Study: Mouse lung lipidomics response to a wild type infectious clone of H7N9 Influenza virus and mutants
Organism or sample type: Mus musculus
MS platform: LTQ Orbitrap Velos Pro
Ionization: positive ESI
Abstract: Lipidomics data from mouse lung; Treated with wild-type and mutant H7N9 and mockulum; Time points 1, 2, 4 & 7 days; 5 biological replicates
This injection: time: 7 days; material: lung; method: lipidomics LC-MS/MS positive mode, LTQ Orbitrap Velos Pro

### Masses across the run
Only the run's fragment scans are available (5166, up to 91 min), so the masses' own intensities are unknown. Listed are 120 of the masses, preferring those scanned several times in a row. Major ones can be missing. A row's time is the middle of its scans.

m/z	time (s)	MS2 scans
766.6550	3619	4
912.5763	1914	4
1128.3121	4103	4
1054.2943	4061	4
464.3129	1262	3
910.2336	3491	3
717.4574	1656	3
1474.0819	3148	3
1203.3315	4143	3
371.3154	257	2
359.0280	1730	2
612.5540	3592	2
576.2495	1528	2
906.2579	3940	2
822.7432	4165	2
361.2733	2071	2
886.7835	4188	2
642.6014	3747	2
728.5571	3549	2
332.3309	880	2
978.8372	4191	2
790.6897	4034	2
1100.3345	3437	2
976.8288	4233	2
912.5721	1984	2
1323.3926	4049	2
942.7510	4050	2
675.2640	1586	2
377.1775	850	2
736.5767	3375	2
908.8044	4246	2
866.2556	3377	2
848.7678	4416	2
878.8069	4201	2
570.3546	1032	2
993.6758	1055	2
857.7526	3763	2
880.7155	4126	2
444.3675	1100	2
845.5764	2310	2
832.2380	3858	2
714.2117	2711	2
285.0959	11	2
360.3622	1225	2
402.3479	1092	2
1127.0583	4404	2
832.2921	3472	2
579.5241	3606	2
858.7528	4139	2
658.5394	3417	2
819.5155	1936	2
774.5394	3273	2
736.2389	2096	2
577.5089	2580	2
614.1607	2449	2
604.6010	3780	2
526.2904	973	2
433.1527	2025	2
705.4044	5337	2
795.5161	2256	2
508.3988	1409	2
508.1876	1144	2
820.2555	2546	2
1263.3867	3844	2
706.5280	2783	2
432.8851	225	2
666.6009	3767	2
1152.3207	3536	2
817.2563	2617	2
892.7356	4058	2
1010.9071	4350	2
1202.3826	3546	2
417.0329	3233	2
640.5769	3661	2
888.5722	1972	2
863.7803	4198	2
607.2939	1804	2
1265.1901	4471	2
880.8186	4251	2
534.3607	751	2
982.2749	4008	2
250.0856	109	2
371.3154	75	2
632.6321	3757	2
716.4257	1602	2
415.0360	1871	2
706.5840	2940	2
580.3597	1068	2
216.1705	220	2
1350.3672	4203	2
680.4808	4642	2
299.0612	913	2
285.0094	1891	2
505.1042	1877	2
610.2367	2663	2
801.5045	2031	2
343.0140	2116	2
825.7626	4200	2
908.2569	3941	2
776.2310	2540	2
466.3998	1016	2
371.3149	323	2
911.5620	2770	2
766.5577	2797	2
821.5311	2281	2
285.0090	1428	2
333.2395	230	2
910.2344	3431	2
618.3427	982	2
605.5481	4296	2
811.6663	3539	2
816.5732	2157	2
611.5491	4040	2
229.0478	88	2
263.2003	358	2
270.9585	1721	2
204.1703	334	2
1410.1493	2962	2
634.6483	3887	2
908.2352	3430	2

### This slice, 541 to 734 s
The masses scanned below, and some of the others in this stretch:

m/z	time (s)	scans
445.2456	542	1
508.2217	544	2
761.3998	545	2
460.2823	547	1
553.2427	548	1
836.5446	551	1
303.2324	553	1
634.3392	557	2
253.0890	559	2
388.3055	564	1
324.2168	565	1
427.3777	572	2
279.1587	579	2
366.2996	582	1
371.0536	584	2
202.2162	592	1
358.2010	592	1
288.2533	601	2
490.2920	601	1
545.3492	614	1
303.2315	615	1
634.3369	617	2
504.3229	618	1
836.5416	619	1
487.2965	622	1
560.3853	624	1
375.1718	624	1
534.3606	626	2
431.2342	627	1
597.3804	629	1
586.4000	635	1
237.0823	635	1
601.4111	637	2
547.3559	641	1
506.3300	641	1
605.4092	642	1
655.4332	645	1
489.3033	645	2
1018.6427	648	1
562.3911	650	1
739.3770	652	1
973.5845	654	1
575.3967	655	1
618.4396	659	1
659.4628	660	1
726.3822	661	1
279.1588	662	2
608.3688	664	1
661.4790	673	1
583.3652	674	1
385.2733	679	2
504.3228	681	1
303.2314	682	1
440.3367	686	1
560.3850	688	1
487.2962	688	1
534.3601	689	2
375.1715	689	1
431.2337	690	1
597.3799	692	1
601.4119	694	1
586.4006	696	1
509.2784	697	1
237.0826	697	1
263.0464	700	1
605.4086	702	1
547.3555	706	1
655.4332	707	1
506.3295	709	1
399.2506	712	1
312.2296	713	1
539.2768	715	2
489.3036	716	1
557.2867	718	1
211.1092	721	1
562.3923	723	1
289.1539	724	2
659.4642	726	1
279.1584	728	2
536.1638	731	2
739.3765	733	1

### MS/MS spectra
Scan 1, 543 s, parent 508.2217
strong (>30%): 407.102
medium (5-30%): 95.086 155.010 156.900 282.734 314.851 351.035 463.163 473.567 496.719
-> Fragments with one fitting formula: 95.086 C7H11+.

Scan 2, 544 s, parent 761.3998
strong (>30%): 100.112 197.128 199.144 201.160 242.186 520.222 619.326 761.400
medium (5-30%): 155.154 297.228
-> Fragments with one fitting formula: 155.154 C9H19N2+, 100.112 C6H14N+.

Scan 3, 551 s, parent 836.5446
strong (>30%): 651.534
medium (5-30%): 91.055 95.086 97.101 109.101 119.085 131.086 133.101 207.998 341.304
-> Level 3: PS 40:6 | C46H78NO10P | [M+H]+.
Peak formulas, by exact mass: m/z 341.304 C21H41O3+; m/z 133.101 C10H13+; m/z 131.086 C10H11+; m/z 119.085 C9H11+; m/z 109.101 C8H13+; m/z 97.101 C7H13+; m/z 95.086 C7H11+; m/z 91.055 C7H7+

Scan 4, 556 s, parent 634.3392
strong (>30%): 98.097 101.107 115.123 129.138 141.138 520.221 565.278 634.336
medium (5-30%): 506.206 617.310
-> Fragments with one fitting formula: 141.138 C8H17N2+, 129.138 C7H17N2+, 115.123 C6H15N2+, 101.107 C5H13N2+, 98.097 C6H12N+.

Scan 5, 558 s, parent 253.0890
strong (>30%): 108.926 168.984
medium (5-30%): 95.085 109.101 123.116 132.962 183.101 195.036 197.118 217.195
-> Fragments with one fitting formula: 123.116 C9H15+, 109.101 C8H13+, 95.085 C7H11+.

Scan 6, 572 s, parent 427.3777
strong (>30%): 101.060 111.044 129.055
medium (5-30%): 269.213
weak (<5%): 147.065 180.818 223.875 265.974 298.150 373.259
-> Ion C26H51O4+, likely [M+H]+ of C26H50O4; structure open. (p = 0.99).
Chance of each structure for C26H50O4 [M+H]+: bis(8-methylnonyl) hexanedioate, CC(C)CCCCCCCOC(=O)CCCCC(=O)OCCCCCCCC(C)C, p=21%; didecyl hexanedioate, CCCCCCCCCCOC(=O)CCCCC(=O)OCCCCCCCCCC, p=8%; bis(5-methyl-2-propan-2-ylhexyl) hexanedioate, CC(C)CCC(COC(=O)CCCCC(=O)OCC(CCC(C)C)C(C)C)C(C)C, p=3%; something else, p=68%
Peak formulas, by exact mass: m/z 147.065 C6H11O4+; m/z 129.055 C6H9O3+; m/z 111.044 C6H7O2+; m/z 101.060 C5H9O2+

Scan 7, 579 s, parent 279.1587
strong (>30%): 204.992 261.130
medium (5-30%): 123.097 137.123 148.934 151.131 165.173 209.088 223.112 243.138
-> Ion formula C16H23O4+; adduct and structure open. This scan alone may not settle the call. Some main peaks are unassigned, so the spectrum may be mixed.

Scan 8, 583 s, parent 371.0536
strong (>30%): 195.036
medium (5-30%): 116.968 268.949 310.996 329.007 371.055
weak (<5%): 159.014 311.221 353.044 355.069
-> Likely metal adduct ion. (p = 0.78)

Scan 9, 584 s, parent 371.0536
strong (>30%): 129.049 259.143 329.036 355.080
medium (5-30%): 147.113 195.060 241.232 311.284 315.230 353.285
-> Likely metal adduct ion. This scan alone may not settle the call. (p = 0.76)

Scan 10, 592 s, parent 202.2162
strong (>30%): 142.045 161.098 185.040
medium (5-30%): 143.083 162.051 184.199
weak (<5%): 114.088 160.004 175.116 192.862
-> Best ion formula, uncertain: C12H28NO+. Some main peaks are unassigned, so the spectrum may be mixed.

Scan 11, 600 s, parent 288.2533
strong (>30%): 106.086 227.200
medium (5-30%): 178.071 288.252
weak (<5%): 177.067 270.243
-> Likely Lauryl diethanolamide, CCCCCCCCCCCC(=O)N(CCO)CCO or a close isomer (C16H33NO3, [M+H]+). (p = 0.83). Likely class: Fatty Acyls.
Chance of each structure for C16H33NO3 [M+H]+: Lauryl diethanolamide, CCCCCCCCCCCC(=O)N(CCO)CCO, p=43%; something else, p=57%
Peak formulas, by exact mass: m/z 288.252 C16H34NO3+ (precursor); m/z 270.243 C16H32NO2+ loss of H2O; m/z 227.200 C14H27O2+ loss of C2H7NO; m/z 106.086 C4H12NO2+

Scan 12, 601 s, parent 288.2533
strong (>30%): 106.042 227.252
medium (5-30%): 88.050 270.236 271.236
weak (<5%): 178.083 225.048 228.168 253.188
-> Ion formula C16H34NO3+; adduct and structure open. This scan alone may not settle the call.

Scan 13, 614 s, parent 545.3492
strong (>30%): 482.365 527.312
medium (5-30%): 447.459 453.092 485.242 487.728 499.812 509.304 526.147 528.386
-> Best ion formula, uncertain: C31H50N2O4P+. Another ion of the same compound would help confirm this.

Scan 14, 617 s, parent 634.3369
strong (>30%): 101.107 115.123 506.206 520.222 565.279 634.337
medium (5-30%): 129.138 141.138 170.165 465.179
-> Candidate ion formulas, none certain: C38H44N5O4+ 0.14. Fragments with one fitting formula: 141.138 C8H17N2+, 129.138 C7H17N2+, 115.123 C6H15N2+, 101.107 C5H13N2+.

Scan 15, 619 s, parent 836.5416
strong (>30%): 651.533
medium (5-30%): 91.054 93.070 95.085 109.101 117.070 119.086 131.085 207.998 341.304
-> Fragments are those of a phosphatidylserine. Mass fits PS 40:6, C46H78NO10P, as [M+H]+. Sum composition; the individual chains are not resolved.
Peak formulas, by exact mass: m/z 341.304 C21H41O3+; m/z 131.085 C10H11+; m/z 119.086 C9H11+; m/z 117.070 C9H9+; m/z 109.101 C8H13+; m/z 95.085 C7H11+; m/z 93.070 C7H9+; m/z 91.054 C7H7+

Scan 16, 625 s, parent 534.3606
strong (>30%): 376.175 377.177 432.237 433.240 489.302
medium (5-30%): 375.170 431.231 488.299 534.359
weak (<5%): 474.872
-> Candidate ion formulas, none certain: C31H52NO4S+ 0.17. Neutral losses: C2H7N to 489.302.

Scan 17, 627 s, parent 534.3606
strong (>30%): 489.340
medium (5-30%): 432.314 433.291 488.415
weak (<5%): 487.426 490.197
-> Candidate ion formulas, none certain: C31H52NO4S+ 0.10. Neutral losses: CH3NO to 489.340.

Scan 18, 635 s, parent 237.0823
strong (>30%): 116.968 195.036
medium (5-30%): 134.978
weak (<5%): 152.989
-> Likely inorganic or metal-containing ion. (p = 0.93)

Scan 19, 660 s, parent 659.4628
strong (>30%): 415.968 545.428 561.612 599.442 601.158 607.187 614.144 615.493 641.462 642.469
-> Neutral losses: C2H4O2 to 599.442.

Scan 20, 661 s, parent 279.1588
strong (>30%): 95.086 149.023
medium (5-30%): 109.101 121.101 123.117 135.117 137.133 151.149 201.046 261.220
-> Ion C16H23O4+, likely [M+H]+ of C16H22O4; structure open. (p = 0.96).
Peak formulas, by exact mass: m/z 151.149 C11H19+; m/z 149.023 C8H5O3+; m/z 137.133 C10H17+; m/z 135.117 C10H15+; m/z 123.117 C9H15+; m/z 121.101 C9H13+; m/z 109.101 C8H13+; m/z 95.086 C7H11+

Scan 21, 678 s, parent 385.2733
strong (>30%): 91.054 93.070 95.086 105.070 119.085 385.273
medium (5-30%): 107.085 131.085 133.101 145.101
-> Ion formula C25H37O3+; adduct and structure open. (p = 1.00).
Peak formulas, by exact mass: m/z 385.273 C25H37O3+ (precursor); m/z 145.101 C11H13+; m/z 133.101 C10H13+; m/z 131.085 C10H11+; m/z 119.085 C9H11+; m/z 107.085 C8H11+; m/z 105.070 C8H9+; m/z 95.086 C7H11+; m/z 93.070 C7H9+; m/z 91.054 C7H7+

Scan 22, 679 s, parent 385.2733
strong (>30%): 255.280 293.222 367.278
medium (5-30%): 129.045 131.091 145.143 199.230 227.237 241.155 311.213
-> Ion formula C25H37O3+; adduct and structure open. This scan alone may not settle the call. Some main peaks are unassigned, so the spectrum may be mixed.

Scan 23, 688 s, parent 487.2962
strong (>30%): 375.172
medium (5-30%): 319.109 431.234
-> Ion C29H44O4P+, likely [M+H]+ of C29H43O4P; structure open. (p = 0.93).
Chance of each structure for C29H43O4P [M+H]+: CC(C)(C)c1cc2c(c(C(C)(C)C)c1)OP(=O)(O)Oc1c(cc(C(C)(C)C)cc1C(C)(C)C)C2, p=52%; CC(C)(C)c1ccc2c(C(C)(C)C)c1Cc1c(C(C)(C)C)ccc(c1C(C)(C)C)OP(=O)(O)O2, p=4%; COP1(=O)Oc2c(cc(C(C)(C)C)cc2C(C)(C)C)-c2cc(C(C)(C)C)cc(C(C)(C)C)c2O1, p=4%; CC(C)(C)c1cc2c(c(C(C)(C)C)c1)Cc1c(cc(C(C)(C)C)cc1C(C)(C)C)OP(=O)(O)O2, p=4%; something else, p=36%
Peak formulas, by exact mass: m/z 431.234 C25H36O4P+ loss of C4H8; m/z 375.172 C21H28O4P+; m/z 319.109 C17H20O4P+

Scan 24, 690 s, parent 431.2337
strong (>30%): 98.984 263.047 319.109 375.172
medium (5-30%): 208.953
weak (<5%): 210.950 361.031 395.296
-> Candidate ion formulas, none certain: C25H36O4P+ 0.38. Neutral losses: C4H8 to 375.172.

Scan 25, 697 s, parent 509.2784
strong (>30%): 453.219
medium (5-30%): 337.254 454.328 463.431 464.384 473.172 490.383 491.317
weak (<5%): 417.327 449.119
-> Ion formula C29H43NaO4P+; adduct and structure open. Another ion of the same compound would help confirm this.

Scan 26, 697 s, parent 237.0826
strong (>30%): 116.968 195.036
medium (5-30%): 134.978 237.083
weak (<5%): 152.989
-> Likely inorganic or metal-containing ion. (p = 0.93)

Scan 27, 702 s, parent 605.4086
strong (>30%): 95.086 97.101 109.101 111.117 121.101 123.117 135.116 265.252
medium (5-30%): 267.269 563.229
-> Fragments with one fitting formula: 135.116 C10H15+, 123.117 C9H15+, 121.101 C9H13+, 111.117 C8H15+, 109.101 C8H13+, 97.101 C7H13+, 95.086 C7H11+.

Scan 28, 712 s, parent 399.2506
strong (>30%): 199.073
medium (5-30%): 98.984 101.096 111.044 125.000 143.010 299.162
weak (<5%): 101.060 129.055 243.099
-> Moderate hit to Tri(butoxyethyl)phosphate, CCCCOCCOP(=O)(OCCOCCCC)OCCOCCCC; C18H39O7P as [M+H]+. The formula is firmer than the structure.
Peak formulas, by exact mass: m/z 299.162 C12H28O6P+; m/z 243.099 C8H20O6P+; m/z 199.073 C6H16O5P+; m/z 143.010 C2H8O5P+; m/z 125.000 C2H6O4P+; m/z 101.096 C6H13O+; m/z 98.984 H4O4P+

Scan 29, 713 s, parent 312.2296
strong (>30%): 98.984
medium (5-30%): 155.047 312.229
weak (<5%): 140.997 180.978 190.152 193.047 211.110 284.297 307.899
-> Ion C14H35NO4P+, likely [M+NH4]+ of C14H31O4P; structure open. (p = 0.70).
Chance of each structure for C14H31O4P [M+NH4]+: dibutyl hexyl phosphate, CCCCCCOP(=O)(OCCCC)OCCCC, p=11%; butyl ethyl octyl phosphate, CCCCCCCCOP(=O)(OCC)OCCCC, p=4%; something else, p=85%
Peak formulas, by exact mass: m/z 312.229 C14H35NO4P+ (precursor); m/z 155.047 C4H12O4P+; m/z 98.984 H4O4P+

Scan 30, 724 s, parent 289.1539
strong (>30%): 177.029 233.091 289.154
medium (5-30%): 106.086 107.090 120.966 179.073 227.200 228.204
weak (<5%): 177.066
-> Ion C12H27NaO4P+, likely [M+Na]+ of C12H27O4P; structure open. (p = 0.89).
Chance of each structure for C12H27O4P [M+Na]+: Triisobutyl phosphate, CC(C)COP(=O)(OCC(C)C)OCC(C)C, p=26%; Tributyl phosphate, CCCCOP(=O)(OCCCC)OCCCC, p=25%; something else, p=49%
Peak formulas, by exact mass: m/z 289.154 C12H27NaO4P+ (precursor); m/z 233.091 C8H19NaO4P+ loss of C4H8; m/z 177.029 C4H11NaO4P+

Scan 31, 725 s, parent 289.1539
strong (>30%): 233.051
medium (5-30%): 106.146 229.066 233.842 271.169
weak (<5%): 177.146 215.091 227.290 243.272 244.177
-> Best ion formula, uncertain: C12H27NaO4P+. This scan alone may not settle the call. Some main peaks are unassigned, so the spectrum may be mixed.

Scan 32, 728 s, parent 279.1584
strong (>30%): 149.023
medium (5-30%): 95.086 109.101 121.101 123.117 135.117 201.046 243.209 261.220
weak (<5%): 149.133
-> Ion C16H23O4+, likely [M+H]+ of C16H22O4; structure open. (p = 0.96).
Peak formulas, by exact mass: m/z 149.133 C11H17+; m/z 149.023 C8H5O3+; m/z 135.117 C10H15+; m/z 123.117 C9H15+; m/z 121.101 C9H13+; m/z 109.101 C8H13+; m/z 95.086 C7H11+

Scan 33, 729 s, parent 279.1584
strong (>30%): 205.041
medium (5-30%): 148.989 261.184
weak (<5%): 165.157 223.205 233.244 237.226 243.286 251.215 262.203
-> Ion formula C16H23O4+; adduct and structure open. This scan alone may not settle the call. Some main peaks are unassigned, so the spectrum may be mixed.

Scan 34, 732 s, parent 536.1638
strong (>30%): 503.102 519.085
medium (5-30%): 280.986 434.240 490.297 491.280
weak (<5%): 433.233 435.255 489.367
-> Likely siloxane background ion. This scan alone may not settle the call. (p = 0.93)

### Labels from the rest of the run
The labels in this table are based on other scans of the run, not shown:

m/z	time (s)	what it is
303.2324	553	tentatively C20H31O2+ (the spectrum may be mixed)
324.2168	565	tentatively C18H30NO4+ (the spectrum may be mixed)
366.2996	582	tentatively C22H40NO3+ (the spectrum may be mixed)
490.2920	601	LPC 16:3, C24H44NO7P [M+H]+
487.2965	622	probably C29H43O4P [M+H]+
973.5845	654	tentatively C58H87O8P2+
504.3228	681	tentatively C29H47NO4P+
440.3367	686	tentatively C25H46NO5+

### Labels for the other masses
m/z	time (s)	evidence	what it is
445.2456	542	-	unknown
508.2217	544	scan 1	unknown
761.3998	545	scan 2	unknown
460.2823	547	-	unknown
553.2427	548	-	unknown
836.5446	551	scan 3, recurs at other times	PS 40:6, C46H78NO10P [M+H]+ (perhaps background, or a peak's tail)
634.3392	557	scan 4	unknown
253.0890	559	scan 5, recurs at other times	unknown (perhaps background, or a peak's tail)
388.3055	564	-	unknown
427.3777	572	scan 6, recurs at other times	probably C26H50O4 [M+H]+ (perhaps background, or a peak's tail)
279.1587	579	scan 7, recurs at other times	probably C16H23O4+ (the spectrum may be mixed) (perhaps background, or a peak's tail)
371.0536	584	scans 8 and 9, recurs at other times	probably a metal adduct ion (perhaps background, or a peak's tail)
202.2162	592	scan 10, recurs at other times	tentatively C12H28NO+ (the spectrum may be mixed) (perhaps background, or a peak's tail)
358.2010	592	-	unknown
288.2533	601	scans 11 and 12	likely Lauryl diethanolamide or an isomer, C16H33NO3 [M+H]+, usually a lab contaminant
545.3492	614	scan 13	tentatively C31H50N2O4P+
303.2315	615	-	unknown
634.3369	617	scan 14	unknown
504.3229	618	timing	probably [M+NH4]+ of the molecule that gives 487.2965 (C29H43O4P)
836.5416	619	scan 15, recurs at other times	PS 40:6, C46H78NO10P [M+H]+ (perhaps background, or a peak's tail)
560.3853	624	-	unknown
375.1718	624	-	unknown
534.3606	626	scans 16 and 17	unknown
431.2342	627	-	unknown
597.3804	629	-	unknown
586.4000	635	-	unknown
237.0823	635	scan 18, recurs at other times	probably an inorganic or metal-containing ion (perhaps background, or a peak's tail)
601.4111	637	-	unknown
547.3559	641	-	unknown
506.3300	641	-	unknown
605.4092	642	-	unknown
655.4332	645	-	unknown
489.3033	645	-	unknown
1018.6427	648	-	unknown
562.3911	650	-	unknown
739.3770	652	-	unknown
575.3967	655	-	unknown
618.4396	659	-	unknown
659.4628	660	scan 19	unknown
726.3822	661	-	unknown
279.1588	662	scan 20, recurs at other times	probably C16H22O4 [M+H]+ (perhaps background, or a peak's tail)
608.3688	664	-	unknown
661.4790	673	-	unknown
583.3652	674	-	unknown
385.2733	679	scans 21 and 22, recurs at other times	C25H37O3+ (perhaps background, or a peak's tail)
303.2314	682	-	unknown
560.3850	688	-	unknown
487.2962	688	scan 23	probably C29H43O4P [M+H]+
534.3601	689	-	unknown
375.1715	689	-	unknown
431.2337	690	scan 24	unknown
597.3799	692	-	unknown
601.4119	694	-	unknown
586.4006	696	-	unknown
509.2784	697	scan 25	probably C29H43NaO4P+
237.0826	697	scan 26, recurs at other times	probably an inorganic or metal-containing ion (perhaps background, or a peak's tail)
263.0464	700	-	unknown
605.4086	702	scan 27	unknown
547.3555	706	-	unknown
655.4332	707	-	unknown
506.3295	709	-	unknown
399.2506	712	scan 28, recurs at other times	tentatively Tri(butoxyethyl)phosphate or an isomer, C18H39O7P [M+H]+, usually a lab contaminant (perhaps background, or a peak's tail)
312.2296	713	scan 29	probably C14H31O4P [M+NH4]+
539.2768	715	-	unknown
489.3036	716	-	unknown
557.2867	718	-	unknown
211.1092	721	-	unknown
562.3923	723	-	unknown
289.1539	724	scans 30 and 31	probably C12H27O4P [M+Na]+
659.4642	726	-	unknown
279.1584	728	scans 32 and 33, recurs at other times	probably C16H22O4 [M+H]+ (perhaps background, or a peak's tail)
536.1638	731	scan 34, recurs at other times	probably a siloxane background ion (perhaps background, or a peak's tail)
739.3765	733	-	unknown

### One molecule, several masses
- At 622 s, 2 masses probably come from one molecule, C29H43O4P: 487.2965 [M+H]+ and 504.3229 [M+NH4]+.